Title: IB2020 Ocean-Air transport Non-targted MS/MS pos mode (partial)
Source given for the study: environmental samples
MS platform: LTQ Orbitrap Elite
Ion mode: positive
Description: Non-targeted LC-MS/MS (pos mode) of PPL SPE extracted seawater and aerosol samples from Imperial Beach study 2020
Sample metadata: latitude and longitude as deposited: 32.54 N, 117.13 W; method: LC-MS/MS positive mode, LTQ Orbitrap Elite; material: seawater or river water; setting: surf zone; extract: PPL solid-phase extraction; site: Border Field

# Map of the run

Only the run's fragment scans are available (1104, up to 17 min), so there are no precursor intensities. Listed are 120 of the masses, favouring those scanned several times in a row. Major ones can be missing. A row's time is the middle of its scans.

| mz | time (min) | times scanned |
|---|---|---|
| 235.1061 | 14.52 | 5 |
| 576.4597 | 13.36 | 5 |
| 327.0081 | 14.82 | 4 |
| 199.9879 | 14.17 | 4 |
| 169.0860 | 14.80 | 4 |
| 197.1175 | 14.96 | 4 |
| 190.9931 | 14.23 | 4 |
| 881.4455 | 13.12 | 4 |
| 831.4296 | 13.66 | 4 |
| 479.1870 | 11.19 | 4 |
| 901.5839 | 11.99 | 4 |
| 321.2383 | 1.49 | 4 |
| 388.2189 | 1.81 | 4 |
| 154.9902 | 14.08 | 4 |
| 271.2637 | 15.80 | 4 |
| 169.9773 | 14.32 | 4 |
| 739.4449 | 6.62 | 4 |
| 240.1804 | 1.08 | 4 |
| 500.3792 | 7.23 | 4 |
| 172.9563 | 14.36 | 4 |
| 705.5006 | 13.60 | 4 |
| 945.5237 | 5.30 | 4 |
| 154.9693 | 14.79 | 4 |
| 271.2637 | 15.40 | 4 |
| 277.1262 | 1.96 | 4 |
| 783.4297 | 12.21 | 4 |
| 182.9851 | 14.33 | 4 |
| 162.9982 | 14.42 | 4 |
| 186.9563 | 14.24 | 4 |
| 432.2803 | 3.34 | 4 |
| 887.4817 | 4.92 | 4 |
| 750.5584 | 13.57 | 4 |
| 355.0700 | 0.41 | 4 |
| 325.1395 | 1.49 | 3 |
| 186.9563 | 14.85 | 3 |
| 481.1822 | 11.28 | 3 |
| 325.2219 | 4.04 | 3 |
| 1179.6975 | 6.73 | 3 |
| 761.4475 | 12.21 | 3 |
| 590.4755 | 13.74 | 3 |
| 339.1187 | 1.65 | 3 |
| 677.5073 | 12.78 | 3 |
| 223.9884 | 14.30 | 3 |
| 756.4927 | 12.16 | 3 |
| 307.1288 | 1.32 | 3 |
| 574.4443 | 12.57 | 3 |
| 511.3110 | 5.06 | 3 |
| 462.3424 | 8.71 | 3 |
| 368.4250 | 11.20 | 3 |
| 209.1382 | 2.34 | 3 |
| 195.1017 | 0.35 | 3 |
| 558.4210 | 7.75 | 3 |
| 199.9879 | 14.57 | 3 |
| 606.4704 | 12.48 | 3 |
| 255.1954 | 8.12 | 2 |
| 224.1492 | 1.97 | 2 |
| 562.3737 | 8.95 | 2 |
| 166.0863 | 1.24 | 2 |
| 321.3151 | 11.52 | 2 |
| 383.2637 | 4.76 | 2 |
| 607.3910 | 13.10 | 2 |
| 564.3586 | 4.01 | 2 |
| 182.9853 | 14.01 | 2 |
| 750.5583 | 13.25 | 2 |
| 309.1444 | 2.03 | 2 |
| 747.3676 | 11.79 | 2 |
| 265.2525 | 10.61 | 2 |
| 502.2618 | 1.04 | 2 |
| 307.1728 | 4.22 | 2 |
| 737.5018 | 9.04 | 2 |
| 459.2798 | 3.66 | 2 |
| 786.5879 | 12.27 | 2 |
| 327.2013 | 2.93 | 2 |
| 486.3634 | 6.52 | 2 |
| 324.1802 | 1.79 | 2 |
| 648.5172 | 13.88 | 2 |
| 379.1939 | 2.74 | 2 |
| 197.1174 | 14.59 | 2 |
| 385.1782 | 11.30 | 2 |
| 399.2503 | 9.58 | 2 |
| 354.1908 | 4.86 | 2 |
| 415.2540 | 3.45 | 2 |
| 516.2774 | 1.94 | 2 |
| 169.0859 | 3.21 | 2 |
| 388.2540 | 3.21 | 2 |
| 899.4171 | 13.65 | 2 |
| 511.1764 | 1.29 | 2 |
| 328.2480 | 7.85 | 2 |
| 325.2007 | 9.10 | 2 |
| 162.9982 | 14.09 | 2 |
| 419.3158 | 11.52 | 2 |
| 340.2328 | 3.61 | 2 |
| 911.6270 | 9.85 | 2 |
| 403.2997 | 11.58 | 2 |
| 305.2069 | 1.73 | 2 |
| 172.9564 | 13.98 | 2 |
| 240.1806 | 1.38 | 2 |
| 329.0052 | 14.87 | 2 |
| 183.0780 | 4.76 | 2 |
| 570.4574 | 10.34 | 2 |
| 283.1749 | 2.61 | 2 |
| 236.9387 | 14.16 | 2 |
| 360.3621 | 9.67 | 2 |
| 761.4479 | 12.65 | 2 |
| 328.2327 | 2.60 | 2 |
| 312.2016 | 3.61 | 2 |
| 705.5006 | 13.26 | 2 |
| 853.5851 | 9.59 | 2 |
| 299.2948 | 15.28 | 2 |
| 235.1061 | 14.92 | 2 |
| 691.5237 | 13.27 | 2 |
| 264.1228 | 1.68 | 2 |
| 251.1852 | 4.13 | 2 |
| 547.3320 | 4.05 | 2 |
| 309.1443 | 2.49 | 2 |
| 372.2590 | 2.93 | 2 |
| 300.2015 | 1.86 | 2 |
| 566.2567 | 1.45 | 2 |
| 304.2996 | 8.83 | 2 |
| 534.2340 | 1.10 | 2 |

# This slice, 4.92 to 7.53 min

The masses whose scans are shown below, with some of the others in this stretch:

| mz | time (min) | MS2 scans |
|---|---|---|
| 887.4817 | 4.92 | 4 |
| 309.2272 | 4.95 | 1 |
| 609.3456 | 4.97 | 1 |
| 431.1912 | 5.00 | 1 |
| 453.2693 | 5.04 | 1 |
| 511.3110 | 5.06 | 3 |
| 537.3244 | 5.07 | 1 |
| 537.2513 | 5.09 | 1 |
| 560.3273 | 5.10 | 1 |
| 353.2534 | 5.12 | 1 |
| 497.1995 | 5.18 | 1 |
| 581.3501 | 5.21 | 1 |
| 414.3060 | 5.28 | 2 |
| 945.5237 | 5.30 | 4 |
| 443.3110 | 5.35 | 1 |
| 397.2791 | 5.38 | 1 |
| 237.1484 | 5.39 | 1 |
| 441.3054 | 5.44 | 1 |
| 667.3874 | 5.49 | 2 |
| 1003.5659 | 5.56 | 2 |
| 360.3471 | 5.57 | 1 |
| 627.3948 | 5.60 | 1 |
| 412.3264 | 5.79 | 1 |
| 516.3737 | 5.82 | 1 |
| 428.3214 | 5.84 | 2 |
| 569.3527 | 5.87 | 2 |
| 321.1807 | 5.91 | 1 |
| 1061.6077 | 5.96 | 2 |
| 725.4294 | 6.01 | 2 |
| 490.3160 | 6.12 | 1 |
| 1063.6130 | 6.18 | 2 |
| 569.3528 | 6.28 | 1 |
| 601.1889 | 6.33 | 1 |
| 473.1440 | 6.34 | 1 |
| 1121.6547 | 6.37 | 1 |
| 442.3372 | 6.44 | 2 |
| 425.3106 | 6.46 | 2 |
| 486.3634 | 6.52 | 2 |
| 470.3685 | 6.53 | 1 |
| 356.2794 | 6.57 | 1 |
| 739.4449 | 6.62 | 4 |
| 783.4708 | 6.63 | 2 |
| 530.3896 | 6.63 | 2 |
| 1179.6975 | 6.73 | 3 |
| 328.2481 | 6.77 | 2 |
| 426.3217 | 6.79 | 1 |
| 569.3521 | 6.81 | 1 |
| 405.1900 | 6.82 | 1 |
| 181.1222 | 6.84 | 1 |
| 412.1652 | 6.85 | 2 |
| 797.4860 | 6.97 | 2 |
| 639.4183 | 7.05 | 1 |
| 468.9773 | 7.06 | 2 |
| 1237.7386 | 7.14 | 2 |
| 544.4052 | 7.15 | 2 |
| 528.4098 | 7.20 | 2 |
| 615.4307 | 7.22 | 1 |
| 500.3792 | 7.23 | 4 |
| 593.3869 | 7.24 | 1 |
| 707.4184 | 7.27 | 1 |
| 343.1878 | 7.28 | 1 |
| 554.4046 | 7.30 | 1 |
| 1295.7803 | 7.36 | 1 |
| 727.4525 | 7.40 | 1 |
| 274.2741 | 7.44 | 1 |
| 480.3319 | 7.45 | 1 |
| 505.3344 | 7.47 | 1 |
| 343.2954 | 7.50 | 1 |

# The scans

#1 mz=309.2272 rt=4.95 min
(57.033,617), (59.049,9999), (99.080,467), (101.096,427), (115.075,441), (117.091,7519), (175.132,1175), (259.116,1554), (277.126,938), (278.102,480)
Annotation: Likely formula C15H32O6 ([M+H]+, ion C15H33O6+). (p = 0.96). Class: Organooxygen compounds.
Fragment ions:
57.033 C3H5O+
59.049 C3H7O+
99.080 C6H11O+
101.096 C6H13O+
115.075 C6H11O2+
117.091 C6H13O2+
175.132 C9H19O3+

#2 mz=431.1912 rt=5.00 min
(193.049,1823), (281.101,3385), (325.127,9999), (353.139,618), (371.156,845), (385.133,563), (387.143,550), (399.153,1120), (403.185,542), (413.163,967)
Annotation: Tentatively O=C(OCCOCCOCCO)c1ccc(C(=O)OCCOCCOCCO)cc1 or a related isomer (C20H30O10, [M+H]+). (p = 0.52). Class: Benzene and substituted derivatives.
Fragment ions:
193.049 C10H9O4+
281.101 C14H17O6+
325.127 C16H21O7+
Structure candidates for C20H30O10 [M+H]+, most likely first:
O=C(OCCOCCOCCO)c1ccc(C(=O)OCCOCCOCCO)cc1: 41%
O=C(OCCOCCOCCO)c1cccc(C(=O)OCCOCCOCCO)c1 (in silico): 4%
not listed: 55%

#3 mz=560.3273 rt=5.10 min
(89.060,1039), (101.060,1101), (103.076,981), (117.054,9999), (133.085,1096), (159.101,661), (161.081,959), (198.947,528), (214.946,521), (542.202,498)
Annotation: Likely formula C24H46O13 ([M+NH4]+, ion C24H50NO13+). A better scan would help confirm this. (p = 0.92).
Fragment ions:
89.060 C4H9O2+
101.060 C5H9O2+
103.076 C5H11O2+
117.054 C5H9O3+
133.085 C6H13O3+
159.101 C8H15O3+
161.081 C7H13O4+
Structure candidates for C24H46O13 [M+NH4]+, most likely first:
CCOC(=O)CCOCCOCCOCCOCCOCCOCCOCCOCCOCC(=O)OC: 9%
COC(=O)CCCOCCOCCOCCOCCOCCOCCOCCOCCOCC(=O)OC (in silico): 4%
COC(=O)COCCOCCOCCOCCOCCOCCOCCOCCOCCOCC(C)=O (in silico): 3%
not listed: 84%

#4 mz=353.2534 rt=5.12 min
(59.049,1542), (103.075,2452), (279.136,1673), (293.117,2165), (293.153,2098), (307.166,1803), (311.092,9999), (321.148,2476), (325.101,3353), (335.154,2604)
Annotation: Ion formula C17H37O7+; adduct and structure open. A better scan would help confirm this.

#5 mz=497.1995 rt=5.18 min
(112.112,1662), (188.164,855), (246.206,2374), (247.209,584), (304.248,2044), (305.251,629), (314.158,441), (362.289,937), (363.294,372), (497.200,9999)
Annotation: Fragments with one fitting formula: 112.112 C7H14N+.

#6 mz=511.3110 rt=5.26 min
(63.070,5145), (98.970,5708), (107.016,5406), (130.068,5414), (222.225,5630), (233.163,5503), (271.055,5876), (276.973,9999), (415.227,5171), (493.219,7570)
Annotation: Ion formula probably C24H47O11+. Another ion of the same compound would help confirm this.

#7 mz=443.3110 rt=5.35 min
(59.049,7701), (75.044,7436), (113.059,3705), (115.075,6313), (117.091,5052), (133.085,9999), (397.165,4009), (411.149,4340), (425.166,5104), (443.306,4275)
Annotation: Tentative formulas, best first: C23H43N2O6+ 0.13. Fragments with one fitting formula: 133.085 C6H13O3+, 117.091 C6H13O2+, 115.075 C6H11O2+, 113.059 C6H9O2+, 75.044 C3H7O2+, 59.049 C3H7O+. Often a marker: 133.085 (polyethylene glycol unit); isomers are possible.

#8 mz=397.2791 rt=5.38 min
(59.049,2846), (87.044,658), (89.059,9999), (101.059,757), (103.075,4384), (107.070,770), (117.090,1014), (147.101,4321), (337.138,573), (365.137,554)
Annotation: Likely formula C19H40O8 ([M+H]+, ion C19H41O8+). (p = 0.81).
Fragment ions:
59.049 C3H7O+
87.044 C4H7O2+
89.059 C4H9O2+
101.059 C5H9O2+
103.075 C5H11O2+
107.070 C4H11O3+
117.090 C6H13O2+
147.101 C7H15O3+

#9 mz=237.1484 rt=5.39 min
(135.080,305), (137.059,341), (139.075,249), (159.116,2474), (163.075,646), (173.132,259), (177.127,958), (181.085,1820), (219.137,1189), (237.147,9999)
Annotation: Ion formula C14H21O3+; adduct and structure open. (p = 1.00).
Fragment ions:
135.080 C9H11O+
137.059 C8H9O2+
139.075 C8H11O2+
159.116 C12H15+
163.075 C10H11O2+
173.132 C13H17+
177.127 C12H17O+
181.085 C10H13O3+
219.137 C14H19O2+
237.147 precursor

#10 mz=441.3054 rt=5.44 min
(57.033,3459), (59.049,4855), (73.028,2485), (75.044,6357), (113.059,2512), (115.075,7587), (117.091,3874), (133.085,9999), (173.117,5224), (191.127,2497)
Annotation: Likely formula C21H44O9 ([M+H]+, ion C21H45O9+). (p = 0.98).
Fragment ions:
57.033 C3H5O+
59.049 C3H7O+
73.028 C3H5O2+
75.044 C3H7O2+
113.059 C6H9O2+
115.075 C6H11O2+
117.091 C6H13O2+
133.085 C6H13O3+
173.117 C9H17O3+
191.127 C9H19O4+
Structure candidates for C21H44O9 [M+H]+, most likely first:
CC(O)COC(C)COCC(COCC(C)OCC(C)O)OCC(C)OCC(C)O: 13%
CC(CO)OCC(C)OCC(C)OCC(C)OCC(C)OCC(C)OCC(O)CO: 12%
CC(O)COC(CO)COC(C)COC(C)COC(C)COC(C)COC(C)CO (in silico): 5%
CC(O)COC(C)COC(C)COC(C)COC(C)COC(C)COCC(O)CO: 4%
not listed: 66%

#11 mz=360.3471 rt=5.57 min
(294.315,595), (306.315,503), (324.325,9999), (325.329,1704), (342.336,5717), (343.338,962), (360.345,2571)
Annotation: Likely formula C21H45NO3 ([M+H]+, ion C21H46NO3+). (p = 0.99).
Fragment ions:
294.315 C20H40N+
306.315 C21H40N+
324.325 C21H42NO+
342.336 C21H44NO2+
360.345 precursor

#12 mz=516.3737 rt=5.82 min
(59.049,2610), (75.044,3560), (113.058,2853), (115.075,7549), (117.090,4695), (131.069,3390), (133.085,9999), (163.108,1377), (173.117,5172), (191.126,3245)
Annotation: Likely formula C24H50O10 ([M+NH4]+, ion C24H54NO10+). A better scan would help confirm this. (p = 0.81).
Fragment ions:
59.049 C3H7O+
75.044 C3H7O2+
113.058 C6H9O2+
115.075 C6H11O2+
117.090 C6H13O2+
131.069 C6H11O3+
133.085 C6H13O3+
173.117 C9H17O3+

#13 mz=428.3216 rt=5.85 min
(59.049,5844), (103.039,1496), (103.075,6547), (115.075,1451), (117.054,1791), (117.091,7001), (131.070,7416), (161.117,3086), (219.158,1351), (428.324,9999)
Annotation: Fragments with one fitting formula: 161.117 C8H17O3+, 131.070 C6H11O3+, 117.091 C6H13O2+, 117.054 C5H9O3+, 115.075 C6H11O2+, 103.075 C5H11O2+, 103.039 C4H7O3+, 59.049 C3H7O+.

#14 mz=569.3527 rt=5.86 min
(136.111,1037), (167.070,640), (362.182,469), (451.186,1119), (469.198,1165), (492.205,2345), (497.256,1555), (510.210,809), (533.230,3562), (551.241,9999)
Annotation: Ion formula probably C27H53O12+. Another ion of the same compound would help confirm this. Some main peaks are unassigned, so the spectrum may be mixed.

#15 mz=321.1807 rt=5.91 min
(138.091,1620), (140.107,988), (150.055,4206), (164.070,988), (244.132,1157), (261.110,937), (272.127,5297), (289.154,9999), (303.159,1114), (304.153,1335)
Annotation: Ion formula C17H25N2O4+; adduct and structure open. (p = 0.93).
Fragment ions:
138.091 C8H12NO+
140.107 C8H14NO+
150.055 C8H8NO2+
164.070 C9H10NO2+
244.132 C15H18NO2+
272.127 C16H18NO3+
289.154 C16H21N2O3+
304.153 C17H22NO4+

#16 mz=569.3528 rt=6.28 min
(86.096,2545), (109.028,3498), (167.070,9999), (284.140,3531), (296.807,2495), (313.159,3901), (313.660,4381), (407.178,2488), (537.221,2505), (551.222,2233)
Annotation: Fragments with one fitting formula: 109.028 C6H5O2+, 86.096 C5H12N+. Often a marker: 86.096 (leucine or isoleucine immonium); isomers are possible.

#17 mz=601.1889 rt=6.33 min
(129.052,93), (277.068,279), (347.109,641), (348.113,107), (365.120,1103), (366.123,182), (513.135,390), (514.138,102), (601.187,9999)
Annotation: Likely O=C(OCCOCCO)c1ccccc1C(=O)OCCOCCOC(=O)c1ccccc1C(=O)OCCOCCO (C28H34O13, [M+Na]+). (p = 0.72). Class: Carboxylic acids and derivatives.
Fragment ions:
129.052 C4H10NaO3+
277.068 C12H14NaO6+
347.109 C16H20NaO7+
365.120 C16H22NaO8+
513.135 C24H26NaO11+
601.187 precursor
Structure candidates for C28H34O13 [M+Na]+, most likely first:
O=C(OCCOCCO)c1ccccc1C(=O)OCCOCCOC(=O)c1ccccc1C(=O)OCCOCCO: 72%
not listed: 28%

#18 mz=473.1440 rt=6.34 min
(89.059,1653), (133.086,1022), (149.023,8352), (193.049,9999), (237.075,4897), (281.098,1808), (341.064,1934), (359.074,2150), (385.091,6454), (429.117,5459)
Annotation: Likely formula C24H24O10 ([M+H]+, ion C24H25O10+). (p = 0.90). Class: Carboxylic acids and derivatives.
Fragment ions:
89.059 C4H9O2+
133.086 C6H13O3+
149.023 C8H5O3+
193.049 C10H9O4+
237.075 C12H13O5+
341.064 C18H13O7+
385.091 C20H17O8+
429.117 C22H21O9+
Structure candidates for C24H24O10 [M+H]+, most likely first:
O=C1OCCOCCOC(=O)c2ccc(cc2)C(=O)OCCOCCOC(=O)c2ccc1cc2: 49%
O=C1OCCOCCOC(=O)c2cccc(c2)C(=O)OCCOCCOC(=O)c2cccc1c2: 10%
O=C1OCCOCCOC(=O)c2ccccc2C(=O)OCCOCCOC(=O)c2ccccc21: 5%
not listed: 36%

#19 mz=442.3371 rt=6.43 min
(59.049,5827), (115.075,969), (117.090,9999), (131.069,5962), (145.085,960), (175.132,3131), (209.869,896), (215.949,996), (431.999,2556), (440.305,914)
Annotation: Likely PPG (7), CC(O)COC(C)COC(C)COC(C)COC(C)COC(C)COC(C)CO (C21H44O8, [M+NH4]+). (p = 0.86). Class: Organooxygen compounds.
Fragment ions:
59.049 C3H7O+
115.075 C6H11O2+
117.090 C6H13O2+
131.069 C6H11O3+
145.085 C7H13O3+
175.132 C9H19O3+
Structure candidates for C21H44O8 [M+NH4]+, most likely first:
PPG (7), CC(O)COC(C)COC(C)COC(C)COC(C)COC(C)COC(C)CO: 86%
not listed: 14%

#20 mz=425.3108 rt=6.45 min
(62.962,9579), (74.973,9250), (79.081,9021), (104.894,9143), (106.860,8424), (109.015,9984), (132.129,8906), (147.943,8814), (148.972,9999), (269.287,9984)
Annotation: Comes out with scan 19, and together they fit one molecule, C21H44O8, as [M+NH4]+ there and [M+H]+ here. That would make the ion C21H45O8+.

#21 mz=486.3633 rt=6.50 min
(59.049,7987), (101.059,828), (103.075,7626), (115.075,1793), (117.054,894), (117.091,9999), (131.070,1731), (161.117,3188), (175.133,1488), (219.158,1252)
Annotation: Likely formula C23H48O9 ([M+NH4]+, ion C23H52NO9+). (p = 0.94).
Fragment ions:
59.049 C3H7O+
101.059 C5H9O2+
103.075 C5H11O2+
115.075 C6H11O2+
117.054 C5H9O3+
117.091 C6H13O2+
131.070 C6H11O3+
161.117 C8H17O3+
175.133 C9H19O3+
219.158 C11H23O4+
Structure candidates for C23H48O9 [M+NH4]+, most likely first:
CC(O)COC(C)COC(C)COC(C)COC(C)COC(C)COC(C)COCCO (in silico): 9%
CC(CO)OCC(C)OCC(C)OCC(C)OCC(C)OCC(C)OCC(C)OCCO (in silico): 3%
not listed: 88%

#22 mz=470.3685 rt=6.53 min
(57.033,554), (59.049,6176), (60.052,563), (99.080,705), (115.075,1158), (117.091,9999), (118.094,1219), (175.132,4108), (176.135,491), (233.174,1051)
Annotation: Likely formula C23H48O8 ([M+NH4]+, ion C23H52NO8+). (p = 0.93). Class: Organooxygen compounds.
Fragment ions:
57.033 C3H5O+
59.049 C3H7O+
99.080 C6H11O+
115.075 C6H11O2+
117.091 C6H13O2+
175.132 C9H19O3+
233.174 C12H25O4+
Structure candidates for C23H48O8 [M+NH4]+, most likely first:
CCOCC(C)OCC(C)OCC(C)OCC(C)OCC(C)OCC(C)OCC(C)O: 18%
CCOC(C)COC(C)COC(C)COC(C)COC(C)COC(C)COC(C)CO: 18%
not listed: 64%

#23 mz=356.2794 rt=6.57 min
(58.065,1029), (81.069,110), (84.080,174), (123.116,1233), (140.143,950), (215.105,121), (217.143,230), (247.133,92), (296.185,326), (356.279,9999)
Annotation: Ion formula C20H38NO4+; adduct and structure open. (p = 1.00). Class: Fatty Acyls.
Fragment ions:
58.065 C3H8N+
81.069 C6H9+
84.080 C5H10N+
123.116 C9H15+
140.143 C9H18N+
217.143 C11H21O4+
356.279 precursor

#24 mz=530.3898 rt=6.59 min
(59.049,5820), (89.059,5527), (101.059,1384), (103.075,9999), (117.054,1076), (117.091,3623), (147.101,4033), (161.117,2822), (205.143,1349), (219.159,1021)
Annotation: Likely formula C25H52O10 ([M+NH4]+, ion C25H56NO10+). (p = 0.93). Class: Organooxygen compounds.
Fragment ions:
59.049 C3H7O+
89.059 C4H9O2+
101.059 C5H9O2+
103.075 C5H11O2+
117.054 C5H9O3+
117.091 C6H13O2+
147.101 C7H15O3+
161.117 C8H17O3+
205.143 C10H21O4+
219.159 C11H23O4+
Structure candidates for C25H52O10 [M+NH4]+, most likely first:
CC(CO)OCC(C)OCC(C)OCC(C)OCC(C)OCC(C)OCC(C)OCCOCCO (in silico): 13%
not listed: 87%

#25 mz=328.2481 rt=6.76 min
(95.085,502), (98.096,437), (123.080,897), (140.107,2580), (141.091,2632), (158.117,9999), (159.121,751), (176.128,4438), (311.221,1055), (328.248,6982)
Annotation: C18H33NO4, [M+H]+: CC(C)CC1NC(=O)CCCCCCCC(C)OC(=O)CC1O or an isomer (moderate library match).
Fragment ions:
123.080 C8H11O+
140.107 C8H14NO+
158.117 C8H16NO2+
176.128 C8H18NO3+
328.248 precursor

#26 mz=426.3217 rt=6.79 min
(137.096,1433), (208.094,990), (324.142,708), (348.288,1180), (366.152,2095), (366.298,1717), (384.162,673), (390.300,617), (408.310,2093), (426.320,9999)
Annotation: Ion formula C24H44NO5+; adduct and structure open. (p = 1.00).
Fragment ions:
137.096 C9H13O+
348.288 C22H38NO2+
366.298 C22H40NO3+
390.300 C24H40NO3+
408.310 C24H42NO4+
426.320 precursor

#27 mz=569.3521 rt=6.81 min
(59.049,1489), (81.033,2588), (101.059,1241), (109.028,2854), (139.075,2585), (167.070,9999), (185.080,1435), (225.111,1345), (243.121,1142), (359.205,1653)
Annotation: Ion formula probably C27H53O12+. A better scan would help confirm this. (p = 0.74).
Fragment ions:
59.049 C3H7O+
81.033 C5H5O+
101.059 C5H9O2+
109.028 C6H5O2+
139.075 C8H11O2+
167.070 C9H11O3+
185.080 C9H13O4+
225.111 C12H17O4+
243.121 C12H19O5+

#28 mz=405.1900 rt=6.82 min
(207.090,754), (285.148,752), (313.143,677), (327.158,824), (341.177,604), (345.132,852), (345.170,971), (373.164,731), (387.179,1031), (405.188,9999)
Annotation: Likely formula C22H28O7 ([M+H]+, ion C22H29O7+). (p = 0.87).
Fragment ions:
285.148 C18H21O3+
313.143 C19H21O4+
327.158 C20H23O4+
345.132 C19H21O6+
345.170 C20H25O5+
373.164 C21H25O6+
387.179 C22H27O6+
405.188 precursor

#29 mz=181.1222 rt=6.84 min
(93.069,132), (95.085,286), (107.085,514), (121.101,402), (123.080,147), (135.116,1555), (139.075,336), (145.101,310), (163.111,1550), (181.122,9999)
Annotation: Dihydroactinidiolide, C11H16O2, [M+H]+, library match (level 2). SMILES CC1(C)CCCC2(C)OC(=O)C=C12.
Fragment ions:
93.069 C7H9+
95.085 C7H11+
107.085 C8H11+
121.101 C9H13+
123.080 C8H11O+
135.116 C10H15+
139.075 C8H11O2+
145.101 C11H13+
163.111 C11H15O+
181.122 precursor

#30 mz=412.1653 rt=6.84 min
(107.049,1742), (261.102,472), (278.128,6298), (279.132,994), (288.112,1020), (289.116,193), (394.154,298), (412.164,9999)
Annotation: Coelenteramide, C25H21N3O3, [M+H]+, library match (level 2). SMILES O=C(Cc1ccc(O)cc1)Nc1ncc(-c2ccc(O)cc2)nc1Cc1ccccc1. (Benzenoids > Benzene and substituted derivatives).
Fragment ions:
107.049 C7H7O+ hydroxybenzyl
261.102 C17H13N2O+ (piece *c1ncc(-c2ccc(O)cc2)nc1Cc1ccccc1)
278.128 C17H16N3O+ (piece *Nc1ncc(-c2ccc(O)cc2)nc1Cc1ccccc1)
288.112 C18H14N3O+
394.154 C25H20N3O2+
412.164 precursor

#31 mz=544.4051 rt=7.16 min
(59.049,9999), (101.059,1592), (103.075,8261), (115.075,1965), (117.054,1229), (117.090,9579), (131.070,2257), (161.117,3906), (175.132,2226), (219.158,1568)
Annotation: Likely formula C26H54O10 ([M+NH4]+, ion C26H58NO10+). (p = 0.98). Class: Organooxygen compounds.
Fragment ions:
59.049 C3H7O+
101.059 C5H9O2+
103.075 C5H11O2+
115.075 C6H11O2+
117.054 C5H9O3+
117.090 C6H13O2+
131.070 C6H11O3+
161.117 C8H17O3+
175.132 C9H19O3+
219.158 C11H23O4+

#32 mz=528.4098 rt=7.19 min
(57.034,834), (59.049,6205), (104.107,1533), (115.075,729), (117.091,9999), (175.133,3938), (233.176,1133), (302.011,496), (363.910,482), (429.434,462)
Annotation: Likely formula C26H54O9 ([M+NH4]+, ion C26H58NO9+). (p = 0.92).
Fragment ions:
57.034 C3H5O+
59.049 C3H7O+
115.075 C6H11O2+
117.091 C6H13O2+
175.133 C9H19O3+
Structure candidates for C26H54O9 [M+NH4]+, most likely first:
CCOC(C)COC(C)COC(C)COC(C)COC(C)COC(C)COC(C)COC(C)CO: 35%
CCOCC(C)OCC(C)OCC(C)OCC(C)OCC(C)OCC(C)OCC(C)OCC(C)O: 19%
not listed: 46%

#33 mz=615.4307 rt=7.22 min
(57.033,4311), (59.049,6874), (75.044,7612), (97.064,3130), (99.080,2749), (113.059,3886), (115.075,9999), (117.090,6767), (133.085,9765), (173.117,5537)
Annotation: Likely formula C30H62O12 ([M+H]+, ion C30H63O12+). (p = 0.88).
Fragment ions:
57.033 C3H5O+
59.049 C3H7O+
75.044 C3H7O2+
97.064 C6H9O+
99.080 C6H11O+
113.059 C6H9O2+
115.075 C6H11O2+
117.090 C6H13O2+
133.085 C6H13O3+
173.117 C9H17O3+
Structure candidates for C30H62O12 [M+H]+, most likely first:
CC(O)COC(C)COC(C)COCC(COCC(C)OCC(C)OCC(C)O)OCC(C)OCC(C)OCC(C)O: 7%
CC(CO)OCC(C)OCC(C)OCC(C)OCC(C)OCC(C)OCC(C)OCC(C)OCC(C)OCC(O)CO (in silico): 5%
COCCOCC(O)COC(C)COC(C)COC(C)COC(C)COC(C)COC(C)COC(C)COC(C)CO: 4%
CC(O)COC(C)COC(C)COC(COCC(C)OCC(C)OC(C)CO)COCC(C)OCC(C)OC(C)CO: 3%
not listed: 81%

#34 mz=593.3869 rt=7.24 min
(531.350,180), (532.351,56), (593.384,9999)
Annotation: Likely formula C28H58O11 ([M+Na]+, ion C28H58NaO11+). (p = 0.90) Class: Organooxygen compounds. Another ion of the same compound would help confirm this.

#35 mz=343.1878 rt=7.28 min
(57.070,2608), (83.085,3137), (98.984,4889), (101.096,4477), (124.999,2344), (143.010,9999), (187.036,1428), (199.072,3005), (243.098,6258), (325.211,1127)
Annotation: Likely formula C14H31O7P ([M+H]+, ion C14H32O7P+). (p = 0.94). Class: Organic phosphoric acids and derivatives.
Fragment ions:
57.070 C4H9+
83.085 C6H11+
98.984 H4O4P+
101.096 C6H13O+
124.999 C2H6O4P+
143.010 C2H8O5P+
187.036 C4H12O6P+
199.072 C6H16O5P+
243.098 C8H20O6P+

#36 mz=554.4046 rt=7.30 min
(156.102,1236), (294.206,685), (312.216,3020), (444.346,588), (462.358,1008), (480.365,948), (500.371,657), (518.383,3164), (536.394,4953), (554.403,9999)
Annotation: Likely formula C31H55NO7 ([M+H]+, ion C31H56NO7+). (p = 0.72).
Fragment ions:
156.102 C8H14NO2+
294.206 C17H28NO3+
312.216 C17H30NO4+
444.346 C28H46NO3+
500.371 C31H50NO4+
518.383 C31H52NO5+
536.394 C31H54NO6+
554.403 precursor

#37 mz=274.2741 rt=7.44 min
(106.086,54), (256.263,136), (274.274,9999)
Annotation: Ion formula C16H36NO2+; adduct and structure open. A better scan would help confirm this. (p = 0.94).
Fragment ions:
256.263 C16H34NO+
274.274 precursor

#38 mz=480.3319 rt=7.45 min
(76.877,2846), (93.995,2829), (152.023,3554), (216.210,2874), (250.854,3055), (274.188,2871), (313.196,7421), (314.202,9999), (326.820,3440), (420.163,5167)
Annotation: Ion formula C27H46NO6+; adduct and structure open. A better scan would help confirm this.

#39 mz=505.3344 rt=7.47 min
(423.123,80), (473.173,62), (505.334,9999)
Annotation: Ion formula C24H50NaO9+; adduct and structure open. Another ion of the same compound would help confirm this.

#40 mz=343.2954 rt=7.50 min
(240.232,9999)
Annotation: Ion formula C19H39N2O3+; adduct and structure open. (p = 0.98). Class: Carboxylic acids and derivatives. A better scan would help confirm this.
Fragment ions:
240.232 C15H30NO+

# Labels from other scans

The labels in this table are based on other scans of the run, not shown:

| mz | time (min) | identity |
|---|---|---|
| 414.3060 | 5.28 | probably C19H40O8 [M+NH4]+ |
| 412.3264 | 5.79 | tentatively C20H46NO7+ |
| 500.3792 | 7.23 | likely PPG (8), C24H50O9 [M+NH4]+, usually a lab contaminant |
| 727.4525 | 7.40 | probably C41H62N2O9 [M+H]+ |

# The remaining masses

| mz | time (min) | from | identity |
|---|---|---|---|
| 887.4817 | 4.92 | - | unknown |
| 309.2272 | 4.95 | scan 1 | probably C15H32O6 [M+H]+ |
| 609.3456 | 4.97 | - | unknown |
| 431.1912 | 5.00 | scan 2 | tentatively O=C(OCCOCCOCCO)c1ccc(C(=O)OCCOCCOCCO)cc1 or an isomer, C20H30O10 [M+H]+, usually a lab contaminant |
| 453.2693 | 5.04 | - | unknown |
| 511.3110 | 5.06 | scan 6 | tentatively C24H47O11+ |
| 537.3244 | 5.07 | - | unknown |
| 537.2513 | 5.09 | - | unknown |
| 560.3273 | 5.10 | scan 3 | probably C24H46O13 [M+NH4]+ |
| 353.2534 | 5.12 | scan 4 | probably C17H37O7+ |
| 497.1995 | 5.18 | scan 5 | unknown |
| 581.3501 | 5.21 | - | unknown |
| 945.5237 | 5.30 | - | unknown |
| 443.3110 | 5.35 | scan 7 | unknown |
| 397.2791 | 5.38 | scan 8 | probably C19H40O8 [M+H]+ |
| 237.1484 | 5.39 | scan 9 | C14H21O3+ |
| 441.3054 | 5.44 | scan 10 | probably C21H44O9 [M+H]+ |
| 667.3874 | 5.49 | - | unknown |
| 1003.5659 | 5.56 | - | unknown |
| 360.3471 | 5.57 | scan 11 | probably C21H45NO3 [M+H]+ |
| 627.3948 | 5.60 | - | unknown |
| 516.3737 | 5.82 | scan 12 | probably C24H50O10 [M+NH4]+ |
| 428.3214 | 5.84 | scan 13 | unknown |
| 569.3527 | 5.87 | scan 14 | tentatively C27H53O12+ (the spectrum may be mixed) |
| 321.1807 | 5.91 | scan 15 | C17H25N2O4+ |
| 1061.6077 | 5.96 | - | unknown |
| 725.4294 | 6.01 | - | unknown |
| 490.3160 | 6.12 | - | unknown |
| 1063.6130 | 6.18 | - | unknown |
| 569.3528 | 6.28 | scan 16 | unknown |
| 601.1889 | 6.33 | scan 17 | likely O=C(OCCOCCO)c1ccccc1C(=O)OCCOCCOC(=O)c1ccccc1C(=O)OCCOCCO, C28H34O13 [M+Na]+, usually a lab contaminant |
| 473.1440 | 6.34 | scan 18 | probably C24H24O10 [M+H]+ |
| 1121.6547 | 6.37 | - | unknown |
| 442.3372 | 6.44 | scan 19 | likely PPG (7), C21H44O8 [M+NH4]+, usually a lab contaminant |
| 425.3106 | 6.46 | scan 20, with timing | probably [M+H]+ of the molecule that gives 442.3372 (likely PPG (7)), usually a lab contaminant |
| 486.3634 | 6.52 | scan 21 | probably C23H48O9 [M+NH4]+ |
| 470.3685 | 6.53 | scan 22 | probably C23H48O8 [M+NH4]+ |
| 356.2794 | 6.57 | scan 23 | C20H38NO4+ |
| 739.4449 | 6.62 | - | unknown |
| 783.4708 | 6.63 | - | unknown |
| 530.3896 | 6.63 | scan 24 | probably C25H52O10 [M+NH4]+ |
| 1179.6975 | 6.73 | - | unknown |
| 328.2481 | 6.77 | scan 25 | tentatively CC(C)CC1NC(=O)CCCCCCCC(C)OC(=O)CC1O or an isomer, C18H33NO4 [M+H]+ |
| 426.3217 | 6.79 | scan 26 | C24H44NO5+ |
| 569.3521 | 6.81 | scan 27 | tentatively C27H53O12+ |
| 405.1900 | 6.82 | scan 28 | probably C22H28O7 [M+H]+ |
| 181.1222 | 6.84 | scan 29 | putatively Dihydroactinidiolide, C11H16O2 [M+H]+ |
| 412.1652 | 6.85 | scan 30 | putatively Coelenteramide, C25H21N3O3 [M+H]+ |
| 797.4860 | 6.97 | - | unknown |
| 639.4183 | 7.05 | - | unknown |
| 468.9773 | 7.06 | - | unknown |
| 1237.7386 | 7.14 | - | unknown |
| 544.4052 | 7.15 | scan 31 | probably C26H54O10 [M+NH4]+ |
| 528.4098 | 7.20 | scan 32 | probably C26H54O9 [M+NH4]+ |
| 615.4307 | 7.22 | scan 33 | probably C30H62O12 [M+H]+ |
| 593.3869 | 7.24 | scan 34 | probably C28H58O11 [M+Na]+ |
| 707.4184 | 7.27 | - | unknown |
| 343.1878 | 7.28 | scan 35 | probably C14H31O7P [M+H]+ |
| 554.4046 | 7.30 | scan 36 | probably C31H55NO7 [M+H]+ |
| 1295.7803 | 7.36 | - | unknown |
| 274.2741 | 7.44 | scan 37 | probably C16H36NO2+ |
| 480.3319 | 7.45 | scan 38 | probably C27H46NO6+ |
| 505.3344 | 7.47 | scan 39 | probably C24H50NaO9+ |
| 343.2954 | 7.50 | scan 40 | probably C19H39N2O3+ |

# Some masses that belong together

- At 6.44 min, 2 masses probably come from one molecule, likely PPG (7) (C21H44O8), usually a lab contaminant: 442.3372 [M+NH4]+ and 425.3106 [M+H]+.